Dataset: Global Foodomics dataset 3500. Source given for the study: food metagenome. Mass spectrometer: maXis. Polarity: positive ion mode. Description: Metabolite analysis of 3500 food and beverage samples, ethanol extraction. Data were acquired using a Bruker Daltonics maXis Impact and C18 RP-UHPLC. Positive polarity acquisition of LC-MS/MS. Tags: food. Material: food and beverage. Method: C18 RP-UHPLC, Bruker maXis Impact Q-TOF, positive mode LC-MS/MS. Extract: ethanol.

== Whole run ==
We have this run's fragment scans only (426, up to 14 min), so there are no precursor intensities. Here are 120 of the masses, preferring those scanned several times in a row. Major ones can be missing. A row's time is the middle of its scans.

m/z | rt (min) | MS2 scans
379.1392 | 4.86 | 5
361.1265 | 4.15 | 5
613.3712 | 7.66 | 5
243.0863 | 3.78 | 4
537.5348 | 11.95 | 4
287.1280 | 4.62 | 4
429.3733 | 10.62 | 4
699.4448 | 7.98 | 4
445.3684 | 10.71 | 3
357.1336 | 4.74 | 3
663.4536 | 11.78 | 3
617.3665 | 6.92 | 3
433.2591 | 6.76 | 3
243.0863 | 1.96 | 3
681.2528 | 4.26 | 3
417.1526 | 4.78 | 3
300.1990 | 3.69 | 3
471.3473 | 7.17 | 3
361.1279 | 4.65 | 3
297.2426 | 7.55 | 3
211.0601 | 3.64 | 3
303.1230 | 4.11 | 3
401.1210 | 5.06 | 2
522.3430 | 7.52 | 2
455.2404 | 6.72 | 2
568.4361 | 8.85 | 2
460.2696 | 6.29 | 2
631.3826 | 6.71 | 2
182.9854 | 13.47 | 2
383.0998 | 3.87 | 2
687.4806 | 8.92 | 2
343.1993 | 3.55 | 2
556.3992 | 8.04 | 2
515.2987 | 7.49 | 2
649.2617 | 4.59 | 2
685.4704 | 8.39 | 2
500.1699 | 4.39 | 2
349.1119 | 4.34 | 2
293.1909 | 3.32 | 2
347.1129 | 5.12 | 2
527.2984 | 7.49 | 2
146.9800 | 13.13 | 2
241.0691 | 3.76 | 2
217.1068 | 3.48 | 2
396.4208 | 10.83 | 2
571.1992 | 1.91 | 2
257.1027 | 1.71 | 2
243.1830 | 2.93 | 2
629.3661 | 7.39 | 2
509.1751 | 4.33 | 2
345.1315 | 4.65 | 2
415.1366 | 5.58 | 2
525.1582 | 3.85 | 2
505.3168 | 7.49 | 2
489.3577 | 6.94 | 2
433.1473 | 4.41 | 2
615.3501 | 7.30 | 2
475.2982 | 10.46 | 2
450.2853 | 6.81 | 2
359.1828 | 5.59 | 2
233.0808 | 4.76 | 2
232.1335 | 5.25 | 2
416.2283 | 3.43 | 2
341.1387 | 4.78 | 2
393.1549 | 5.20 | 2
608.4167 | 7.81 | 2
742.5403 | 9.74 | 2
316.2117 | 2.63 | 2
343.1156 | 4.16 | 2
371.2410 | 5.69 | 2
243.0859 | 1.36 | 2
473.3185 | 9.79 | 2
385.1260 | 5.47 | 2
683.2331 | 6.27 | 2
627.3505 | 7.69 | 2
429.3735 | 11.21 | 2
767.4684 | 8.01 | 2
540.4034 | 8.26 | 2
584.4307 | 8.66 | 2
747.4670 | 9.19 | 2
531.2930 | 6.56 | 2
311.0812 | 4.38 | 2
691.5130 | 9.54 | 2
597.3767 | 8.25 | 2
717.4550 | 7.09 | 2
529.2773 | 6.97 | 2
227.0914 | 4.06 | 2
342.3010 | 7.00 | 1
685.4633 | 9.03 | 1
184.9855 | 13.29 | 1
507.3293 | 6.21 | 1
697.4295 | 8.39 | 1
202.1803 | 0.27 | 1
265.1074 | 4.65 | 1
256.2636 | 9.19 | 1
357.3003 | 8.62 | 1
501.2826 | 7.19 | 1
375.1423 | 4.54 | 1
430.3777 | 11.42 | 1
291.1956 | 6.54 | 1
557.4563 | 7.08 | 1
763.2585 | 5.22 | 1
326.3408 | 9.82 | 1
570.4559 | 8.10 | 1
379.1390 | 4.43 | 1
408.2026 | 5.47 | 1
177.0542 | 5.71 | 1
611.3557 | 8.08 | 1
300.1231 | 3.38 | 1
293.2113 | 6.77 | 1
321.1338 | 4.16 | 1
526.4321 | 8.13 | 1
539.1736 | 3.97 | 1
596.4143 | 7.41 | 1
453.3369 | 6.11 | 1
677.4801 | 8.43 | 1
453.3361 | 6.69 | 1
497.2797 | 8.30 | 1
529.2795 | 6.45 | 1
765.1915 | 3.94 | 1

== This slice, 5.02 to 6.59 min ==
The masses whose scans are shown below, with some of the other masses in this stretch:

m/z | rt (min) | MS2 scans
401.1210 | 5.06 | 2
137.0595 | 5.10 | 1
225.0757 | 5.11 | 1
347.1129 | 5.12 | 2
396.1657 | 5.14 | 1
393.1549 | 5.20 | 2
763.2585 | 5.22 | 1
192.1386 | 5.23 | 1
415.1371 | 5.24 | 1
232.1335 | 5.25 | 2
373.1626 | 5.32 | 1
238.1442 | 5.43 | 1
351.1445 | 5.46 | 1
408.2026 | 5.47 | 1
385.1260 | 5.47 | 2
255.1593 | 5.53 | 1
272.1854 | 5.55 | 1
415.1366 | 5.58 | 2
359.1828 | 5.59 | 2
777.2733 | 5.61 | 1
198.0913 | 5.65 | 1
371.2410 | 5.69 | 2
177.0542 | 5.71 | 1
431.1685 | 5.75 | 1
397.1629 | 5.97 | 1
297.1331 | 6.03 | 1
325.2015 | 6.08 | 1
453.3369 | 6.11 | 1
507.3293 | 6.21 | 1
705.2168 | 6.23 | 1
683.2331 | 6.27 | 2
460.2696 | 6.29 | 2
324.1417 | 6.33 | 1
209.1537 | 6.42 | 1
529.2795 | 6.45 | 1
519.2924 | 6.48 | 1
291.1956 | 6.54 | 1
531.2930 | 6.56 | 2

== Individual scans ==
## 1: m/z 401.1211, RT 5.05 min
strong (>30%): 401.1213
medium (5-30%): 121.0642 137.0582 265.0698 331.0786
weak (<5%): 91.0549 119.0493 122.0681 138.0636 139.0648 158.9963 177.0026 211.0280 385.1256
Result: Ion C19H22NaO8+, likely [M+Na]+ of C19H22O8; structure open. (p = 0.93).
Assigned peaks: 91.0549 = C7H7+; 119.0493 = C8H7O+; 121.0642 = C8H9O+; 177.0026 = C5H5O7+; 265.0698 = C13H13O6+; 331.0786 = C15H16NaO7+ loss of C4H6O; 401.1213 = C19H22NaO8+ (precursor)
Possible structures for C19H22O8 [M+Na]+ (probability): 0.20 Oleuropein aglycone, CC=C1C(O)OC=C(C(=O)OC)C1CC(=O)OCCc1ccc(O)c(O)c1; 0.13 2-(3,4-Dihydroxyphenylethyl)-6-epi-elenaiate, COC(=O)C1=COC(C)C(C=O)C1CC(=O)OCCc1ccc(O)c(O)c1; 0.07 CC=C(C=O)C(CC(=O)OCCc1ccc(O)c(O)c1)C(C=O)C(=O)OC; 0.60 something else

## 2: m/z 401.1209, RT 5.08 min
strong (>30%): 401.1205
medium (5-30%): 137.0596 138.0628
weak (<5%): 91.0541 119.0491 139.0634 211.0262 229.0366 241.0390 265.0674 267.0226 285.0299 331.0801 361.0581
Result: Ion C19H22NaO8+, likely [M+Na]+ of C19H22O8; structure open. (p = 0.90).
Assigned peaks: 91.0541 = C7H7+; 119.0491 = C8H7O+; 137.0596 = C8H9O2+; 265.0674 = C11H14NaO6+; 331.0801 = C17H15O7+; 401.1205 = C19H22NaO8+ (precursor)
Possible structures for C19H22O8 [M+Na]+ (probability): 0.20 Oleuropein aglycone, CC=C1C(O)OC=C(C(=O)OC)C1CC(=O)OCCc1ccc(O)c(O)c1; 0.13 2-(3,4-Dihydroxyphenylethyl)-6-epi-elenaiate, COC(=O)C1=COC(C)C(C=O)C1CC(=O)OCCc1ccc(O)c(O)c1; 0.07 CC=C(C=O)C(CC(=O)OCCc1ccc(O)c(O)c1)C(C=O)C(=O)OC; 0.60 something else

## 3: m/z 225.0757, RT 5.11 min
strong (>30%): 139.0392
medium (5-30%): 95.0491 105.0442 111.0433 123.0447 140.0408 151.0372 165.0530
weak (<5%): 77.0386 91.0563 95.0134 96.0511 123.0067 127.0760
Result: Ion formula C11H13O5+; adduct and structure open. (p = 1.00).
Assigned peaks: 95.0491 = C6H7O+; 111.0433 = C6H7O2+; 123.0447 = C7H7O2+; 139.0392 = C7H7O3+ loss of C4H6O2
Possible structures for C11H14O6 [M+H-H2O]+ (probability): 0.26 Elenolic acid, COC(=O)C1=COC(C)C(C=O)C1CC(=O)O; 0.03 COC(=O)C1=COC(O)C2C(C)OC(=O)CC12; 0.71 something else

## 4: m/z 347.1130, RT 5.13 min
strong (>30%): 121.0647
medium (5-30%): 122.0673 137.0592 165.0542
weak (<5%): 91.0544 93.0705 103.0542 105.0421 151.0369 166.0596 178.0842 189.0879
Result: Best ion formula, uncertain: C18H19O7+. (p = 0.90).
Assigned peaks: 103.0542 = C8H7+; 121.0647 = C8H9O+; 137.0592 = C8H9O2+; 165.0542 = C9H9O3+

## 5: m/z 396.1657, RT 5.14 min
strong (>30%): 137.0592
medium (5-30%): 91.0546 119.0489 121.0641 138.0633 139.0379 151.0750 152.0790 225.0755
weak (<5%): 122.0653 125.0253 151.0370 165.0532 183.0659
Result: Appears at about the same time as scan 1, and together they fit one molecule, C19H22O8, as [M+Na]+ there and [M+NH4]+ here. That would make the ion C19H26NO8+.
Assigned peaks: 91.0546 = C7H7+; 119.0489 = C8H7O+; 121.0641 = C8H9O+; 137.0592 = C8H9O2+; 139.0379 = C7H7O3+; 151.0750 = C9H11O2+; 225.0755 = C11H13O5+
Possible structures for C19H22O8 [M+NH4]+ (probability): 0.29 Oleuropein aglycone, CC=C1C(O)OC=C(C(=O)OC)C1CC(=O)OCCc1ccc(O)c(O)c1; 0.20 2-(3,4-Dihydroxyphenylethyl)-6-epi-elenaiate, COC(=O)C1=COC(C)C(C=O)C1CC(=O)OCCc1ccc(O)c(O)c1; 0.03 COC(=O)CC1C(C(=O)OCCc2ccc(O)c(O)c2)=COC(C)C1C=O; 0.03 oleuropein (aldehyde form), CC(=O)OC1=COC(C)C(C=O)C1CC(=O)OCCc1ccc(O)c(O)c1; 0.45 something else

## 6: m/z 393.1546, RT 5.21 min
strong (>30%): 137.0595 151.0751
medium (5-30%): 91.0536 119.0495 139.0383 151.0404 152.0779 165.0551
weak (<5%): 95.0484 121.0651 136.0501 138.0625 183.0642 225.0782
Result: Ion C20H25O8+, likely [M+H]+ of C20H24O8; structure open. (p = 0.71).
Assigned peaks: 91.0536 = C7H7+; 119.0495 = C8H7O+; 137.0595 = C8H9O2+; 139.0383 = C7H7O3+; 151.0751 = C9H11O2+; 165.0551 = C9H9O3+

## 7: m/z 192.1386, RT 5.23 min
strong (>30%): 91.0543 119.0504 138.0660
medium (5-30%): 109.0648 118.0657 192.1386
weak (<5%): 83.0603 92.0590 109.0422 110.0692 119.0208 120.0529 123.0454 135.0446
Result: Best ion formula, uncertain: C12H18NO+. This spectrum alone may not be enough to confirm it.

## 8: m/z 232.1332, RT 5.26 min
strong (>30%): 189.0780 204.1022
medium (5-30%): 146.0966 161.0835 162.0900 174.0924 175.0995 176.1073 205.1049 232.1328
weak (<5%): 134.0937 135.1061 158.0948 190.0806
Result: Ion C14H18NO2+, likely [M+H]+ of C14H17NO2; structure open. (p = 0.70).
Assigned peaks: 146.0966 = C10H12N+ loss of C4H6O2; 161.0835 = C10H11NO+•; 175.0995 = C11H13NO+•; 176.1073 = C11H14NO+ loss of C3H4O; 189.0780 = C11H11NO2+•; 204.1022 = C12H14NO2+ loss of C2H4; 232.1328 = C14H18NO2+ (precursor)
Possible structures for C14H17NO2 [M+H]+ (probability): 0.17 6-ethoxy-2,2,4-trimethylquinolin-8-one, CCOC1=CC(=O)C2=NC(C)(C)C=C(C)C2=C1; 0.83 something else

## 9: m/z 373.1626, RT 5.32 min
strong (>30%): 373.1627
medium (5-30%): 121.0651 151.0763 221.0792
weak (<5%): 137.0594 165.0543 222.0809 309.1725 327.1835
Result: Ion C19H26NaO6+, likely [M+Na]+ of C19H26O6; structure open. (p = 0.73).
Assigned peaks: 121.0651 = C8H9O+; 137.0594 = C8H9O2+; 165.0543 = C9H9O3+; 221.0792 = C10H14NaO4+; 373.1627 = C19H26NaO6+ (precursor)

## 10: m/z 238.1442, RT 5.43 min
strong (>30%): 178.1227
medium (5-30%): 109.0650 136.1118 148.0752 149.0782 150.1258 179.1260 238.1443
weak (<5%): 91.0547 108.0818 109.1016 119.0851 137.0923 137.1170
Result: Ion C13H20NO3+, likely [M+H]+ of C13H19NO3; structure open. (p = 0.85).
Assigned peaks: 109.0650 = C7H9O+; 119.0851 = C9H11+; 136.1118 = C9H14N+; 148.0752 = C9H10NO+ loss of C4H10O2; 178.1227 = C11H16NO+ loss of C2H4O2; 238.1443 = C13H20NO3+ (precursor)

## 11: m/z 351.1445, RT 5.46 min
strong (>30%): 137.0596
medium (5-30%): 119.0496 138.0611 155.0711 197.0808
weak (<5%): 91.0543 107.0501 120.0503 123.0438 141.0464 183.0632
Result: Ion C18H23O7+, likely [M+H]+ of C18H22O7; structure open. (p = 0.87). Likely class: Phenols.
Assigned peaks: 119.0496 = C8H7O+; 137.0596 = C8H9O2+; 155.0711 = C8H11O3+; 197.0808 = C10H13O4+

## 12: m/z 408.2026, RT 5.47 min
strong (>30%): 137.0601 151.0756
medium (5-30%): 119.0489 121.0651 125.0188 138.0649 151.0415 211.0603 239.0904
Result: Best ion formula, uncertain: C21H30NO7+. (p = 0.67).
Assigned peaks: 119.0489 = C8H7O+; 121.0651 = C8H9O+; 137.0601 = C8H9O2+; 151.0756 = C9H11O2+; 211.0603 = C10H11O5+; 239.0904 = C12H15O5+

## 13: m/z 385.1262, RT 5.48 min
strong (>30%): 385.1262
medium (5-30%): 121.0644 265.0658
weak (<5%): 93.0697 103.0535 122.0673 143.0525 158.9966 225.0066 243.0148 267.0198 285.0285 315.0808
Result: By mass alone: 103.0535 C8H7+, 93.0697 C7H9+. No formula scored well. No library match.

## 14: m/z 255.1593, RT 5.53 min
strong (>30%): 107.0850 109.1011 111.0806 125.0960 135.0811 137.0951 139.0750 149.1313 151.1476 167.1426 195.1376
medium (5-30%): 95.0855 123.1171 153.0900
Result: Ion formula C14H23O4+; adduct and structure open. (p = 1.00).
Assigned peaks: 95.0855 = C7H11+; 107.0850 = C8H11+; 109.1011 = C8H13+; 111.0806 = C7H11O+; 123.1171 = C9H15+; 125.0960 = C8H13O+; 135.0811 = C9H11O+; 137.0951 = C9H13O+; 139.0750 = C8H11O2+; 151.1476 = C11H19+; 153.0900 = C9H13O2+; 167.1426 = C11H19O+ loss of C3H4O3; 195.1376 = C12H19O2+ loss of C2H4O2

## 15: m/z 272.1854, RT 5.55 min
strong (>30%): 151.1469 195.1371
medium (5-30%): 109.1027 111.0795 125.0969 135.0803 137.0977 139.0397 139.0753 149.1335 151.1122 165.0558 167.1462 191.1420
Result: Best ion formula, uncertain: C14H26NO4+. This ion alone may not settle the call. (p = 0.87).
Assigned peaks: 111.0795 = C7H11O+; 125.0969 = C8H13O+; 135.0803 = C9H11O+; 139.0397 = C7H7O3+; 139.0753 = C8H11O2+; 151.1122 = C10H15O+; 191.1420 = C13H19O+; 195.1371 = C12H19O2+ loss of C2H7NO2

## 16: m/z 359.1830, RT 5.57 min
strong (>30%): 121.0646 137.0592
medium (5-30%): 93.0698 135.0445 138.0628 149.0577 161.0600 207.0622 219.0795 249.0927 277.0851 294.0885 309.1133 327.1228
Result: By mass alone: 121.0646 C8H9O+, 93.0698 C7H9+. No formula scored well. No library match.

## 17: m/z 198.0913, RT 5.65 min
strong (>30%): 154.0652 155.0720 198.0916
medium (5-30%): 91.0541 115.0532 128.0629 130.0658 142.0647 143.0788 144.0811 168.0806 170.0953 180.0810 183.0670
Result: Ion formula C13H12NO+; adduct and structure open. (p = 0.99).
Assigned peaks: 91.0541 = C7H7+; 115.0532 = C9H7+ loss of C4H5NO; 130.0658 = C9H8N+ loss of C4H4O; 142.0647 = C10H8N+ loss of C3H4O; 144.0811 = C10H10N+ loss of C3H2O; 154.0652 = C11H8N+ loss of C2H4O; 155.0720 = C11H9N+•; 168.0806 = C12H10N+ loss of CH2O; 170.0953 = C12H12N+ loss of CO; 180.0810 = C13H10N+ loss of H2O; 183.0670 = C12H9NO+•; 198.0916 = C13H12NO+ (precursor)

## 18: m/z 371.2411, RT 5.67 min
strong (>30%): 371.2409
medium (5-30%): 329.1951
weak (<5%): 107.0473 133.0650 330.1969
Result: Best ion formula, uncertain: C18H36NaO6+. A better scan would help confirm this.

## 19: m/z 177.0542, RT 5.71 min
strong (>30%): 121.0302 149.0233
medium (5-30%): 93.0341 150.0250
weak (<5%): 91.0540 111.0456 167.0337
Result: Tentatively Monoethyl phthalate, CCOC(=O)c1ccccc1C(=O)O (C10H10O4, [M+H-H2O]+). (p = 0.60). Likely class: Benzene and substituted derivatives.
Assigned peaks: 93.0341 = C6H5O+ loss of C4H4O2; 149.0233 = C8H5O3+ loss of C2H4
Possible structures for C10H10O4 [M+H-H2O]+ (probability): 0.60 Monoethyl phthalate, CCOC(=O)c1ccccc1C(=O)O; 0.40 something else

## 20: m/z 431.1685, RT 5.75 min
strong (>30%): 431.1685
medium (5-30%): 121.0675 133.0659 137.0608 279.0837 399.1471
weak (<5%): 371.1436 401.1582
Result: Best ion formula, uncertain: C21H28NaO8+.

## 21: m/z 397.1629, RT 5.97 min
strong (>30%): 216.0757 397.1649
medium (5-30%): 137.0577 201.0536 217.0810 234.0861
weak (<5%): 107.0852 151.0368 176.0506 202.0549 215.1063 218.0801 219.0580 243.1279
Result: Neutral formula C21H26O6 ([M+Na]+); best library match 4-[2-(2,6-dimethoxy-4-prop-2-enylphenoxy)-1-hydroxypropyl]-2-methoxyphenol, SMILES C=CCc1cc(OC)c(OC(C)C(O)c2ccc(O)c(OC)c2)c(OC)c1. Regioisomers cannot be ruled out by MS2. Class: Lignans, neolignans and related compounds.
Assigned peaks: 201.0536 = C12H9O3+; 216.0757 = C11H13NaO3+•; 397.1649 = C21H26NaO6+ (precursor)

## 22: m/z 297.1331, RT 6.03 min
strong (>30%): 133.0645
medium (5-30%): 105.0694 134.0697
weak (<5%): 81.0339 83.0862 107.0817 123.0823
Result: Ion C15H21O6+, likely [M+H]+ of C15H20O6; structure open. (p = 0.92).
Assigned peaks: 105.0694 = C8H9+; 133.0645 = C9H9O+

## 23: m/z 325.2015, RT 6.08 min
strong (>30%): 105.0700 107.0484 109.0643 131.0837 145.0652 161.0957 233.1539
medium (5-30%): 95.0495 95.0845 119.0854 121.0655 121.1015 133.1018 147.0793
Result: Ion formula C18H29O5+; adduct and structure open. (p = 0.99).
Assigned peaks: 95.0495 = C6H7O+; 95.0845 = C7H11+; 105.0700 = C8H9+; 107.0484 = C7H7O+; 109.0643 = C7H9O+; 119.0854 = C9H11+; 121.0655 = C8H9O+; 121.1015 = C9H13+; 133.1018 = C10H13+; 145.0652 = C10H9O+; 147.0793 = C10H11O+; 161.0957 = C11H13O+; 233.1539 = C15H21O2+ loss of C3H8O3

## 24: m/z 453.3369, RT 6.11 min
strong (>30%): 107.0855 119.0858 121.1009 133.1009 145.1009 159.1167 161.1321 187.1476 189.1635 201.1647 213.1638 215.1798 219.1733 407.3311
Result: Ion formula C30H45O3+; adduct and structure open. (p = 1.00). Likely class: Prenol lipids.
Assigned peaks: 107.0855 = C8H11+; 119.0858 = C9H11+; 121.1009 = C9H13+; 133.1009 = C10H13+; 145.1009 = C11H13+; 159.1167 = C12H15+; 161.1321 = C12H17+; 187.1476 = C14H19+; 189.1635 = C14H21+; 213.1638 = C16H21+; 215.1798 = C16H23+; 219.1733 = C15H23O+; 407.3311 = C29H43O+ loss of CH2O2

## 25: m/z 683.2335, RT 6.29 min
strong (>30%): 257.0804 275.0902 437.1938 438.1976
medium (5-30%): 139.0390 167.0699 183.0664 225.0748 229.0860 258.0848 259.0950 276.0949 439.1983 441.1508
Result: Best ion formula, uncertain: C35H39O14+. (p = 0.51).
Assigned peaks: 139.0390 = C7H7O3+; 167.0699 = C9H11O3+; 225.0748 = C11H13O5+; 229.0860 = C14H13O3+; 257.0804 = C15H13O4+; 275.0902 = C15H15O5+; 437.1938 = C26H29O6+; 438.1976 = C33H26O+•

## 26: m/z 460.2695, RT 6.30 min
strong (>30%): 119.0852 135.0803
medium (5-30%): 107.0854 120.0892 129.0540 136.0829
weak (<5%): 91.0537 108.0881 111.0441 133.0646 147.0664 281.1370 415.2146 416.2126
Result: By mass alone: 135.0803 C9H11O+, 119.0852 C9H11+, 107.0854 C8H11+. No formula scored well. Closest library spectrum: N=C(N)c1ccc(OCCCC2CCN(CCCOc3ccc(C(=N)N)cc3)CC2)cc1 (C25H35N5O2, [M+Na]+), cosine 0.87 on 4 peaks; too weak to name it.

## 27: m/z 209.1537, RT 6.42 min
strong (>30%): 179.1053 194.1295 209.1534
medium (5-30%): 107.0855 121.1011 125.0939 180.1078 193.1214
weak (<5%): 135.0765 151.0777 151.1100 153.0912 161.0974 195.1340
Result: Ion C13H21O2+, likely [M+H]+ of C13H20O2; structure open. A better scan would help confirm this. (p = 0.81).
Assigned peaks: 107.0855 = C8H11+; 121.1011 = C9H13+ loss of C4H8O2; 153.0912 = C9H13O2+ loss of C4H8; 193.1214 = C12H17O2+ loss of CH4; 194.1295 = C12H18O2+•; 209.1534 = C13H21O2+ (precursor)

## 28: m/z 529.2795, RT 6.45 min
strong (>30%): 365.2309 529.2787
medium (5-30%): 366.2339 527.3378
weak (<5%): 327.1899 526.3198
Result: Best ion formula, uncertain: C30H41O8+. (p = 0.66).
Assigned peaks: 365.2309 = C21H33O5+; 529.2787 = C30H41O8+ (precursor)

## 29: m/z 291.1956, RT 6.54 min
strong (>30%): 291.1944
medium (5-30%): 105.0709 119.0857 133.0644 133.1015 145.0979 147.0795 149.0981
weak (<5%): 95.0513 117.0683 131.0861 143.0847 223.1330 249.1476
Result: Ion formula C18H27O3+; adduct and structure open. (p = 1.00).
Assigned peaks: 119.0857 = C9H11+; 131.0861 = C10H11+; 133.0644 = C9H9O+; 133.1015 = C10H13+; 143.0847 = C11H11+; 147.0795 = C10H11O+; 223.1330 = C13H19O3+ loss of C5H8; 249.1476 = C15H21O3+ loss of C3H6; 291.1944 = C18H27O3+ (precursor)

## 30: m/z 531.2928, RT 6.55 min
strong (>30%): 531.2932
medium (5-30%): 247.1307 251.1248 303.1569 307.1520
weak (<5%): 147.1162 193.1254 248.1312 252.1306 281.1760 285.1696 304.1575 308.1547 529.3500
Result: Ion C28H44NaO8+, likely [M+Na]+ of C28H44O8; structure open. (p = 0.91).
Assigned peaks: 147.1162 = C11H15+; 247.1307 = C13H20NaO3+; 251.1248 = C12H20NaO4+; 285.1696 = C15H25O5+; 303.1569 = C16H24NaO4+; 307.1520 = C15H24NaO5+; 531.2932 = C28H44NaO8+ (precursor)

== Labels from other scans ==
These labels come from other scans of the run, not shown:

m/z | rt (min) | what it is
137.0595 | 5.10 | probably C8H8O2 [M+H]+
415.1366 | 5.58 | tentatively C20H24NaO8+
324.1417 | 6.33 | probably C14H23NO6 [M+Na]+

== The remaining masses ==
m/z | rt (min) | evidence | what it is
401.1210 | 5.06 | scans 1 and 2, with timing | probably [M+Na]+ of the molecule that gives 396.1657 (C19H22O8)
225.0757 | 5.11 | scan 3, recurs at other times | C11H13O5+ (perhaps background, or a peak's tail)
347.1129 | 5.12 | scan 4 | tentatively C18H19O7+
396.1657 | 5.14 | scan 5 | probably C19H22O8 [M+NH4]+
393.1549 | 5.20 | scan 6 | probably C20H24O8 [M+H]+
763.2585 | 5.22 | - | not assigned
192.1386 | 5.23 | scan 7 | tentatively C12H18NO+
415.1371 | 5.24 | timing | probably [M+Na]+ of the molecule that gives 393.1549 (C20H24O8)
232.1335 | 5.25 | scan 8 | probably C14H17NO2 [M+H]+
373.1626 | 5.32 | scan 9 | probably C19H26O6 [M+Na]+
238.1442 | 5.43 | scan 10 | probably C13H19NO3 [M+H]+
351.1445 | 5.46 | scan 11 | probably C18H22O7 [M+H]+
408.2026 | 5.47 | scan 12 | tentatively C21H30NO7+
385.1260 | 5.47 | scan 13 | not assigned
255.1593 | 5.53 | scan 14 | C14H23O4+
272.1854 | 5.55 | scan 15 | tentatively C14H26NO4+
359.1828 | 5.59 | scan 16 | not assigned
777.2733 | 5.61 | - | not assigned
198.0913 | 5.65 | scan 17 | C13H12NO+
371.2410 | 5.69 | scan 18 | tentatively C18H36NaO6+
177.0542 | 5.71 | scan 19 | tentatively Monoethyl phthalate, C10H10O4 [M+H-H2O]+, usually a lab contaminant
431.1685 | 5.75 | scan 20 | tentatively C21H28NaO8+
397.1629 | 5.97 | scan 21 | putatively 4-[2-(2,6-dimethoxy-4-prop-2-enylphenoxy)-1-hydroxypropyl]-2-methoxyphenol, C21H26O6 [M+Na]+
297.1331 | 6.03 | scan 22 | probably C15H20O6 [M+H]+
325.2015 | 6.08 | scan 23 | C18H29O5+
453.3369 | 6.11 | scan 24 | C30H45O3+
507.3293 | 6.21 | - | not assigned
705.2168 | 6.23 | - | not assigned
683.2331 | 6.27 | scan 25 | tentatively C35H39O14+
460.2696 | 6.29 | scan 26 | not assigned
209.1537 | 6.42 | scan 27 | probably C13H20O2 [M+H]+
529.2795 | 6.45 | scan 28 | tentatively C30H41O8+
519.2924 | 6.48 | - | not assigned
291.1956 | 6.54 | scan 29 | C18H27O3+
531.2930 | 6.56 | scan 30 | probably C28H44O8 [M+Na]+

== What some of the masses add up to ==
- At 5.14 min, 2 masses probably come from one molecule, C19H22O8: 396.1657 [M+NH4]+ and 401.1210 [M+Na]+.
- At 5.20 min, 2 masses probably come from one molecule, C20H24O8: 393.1549 [M+H]+ and 415.1371 [M+Na]+.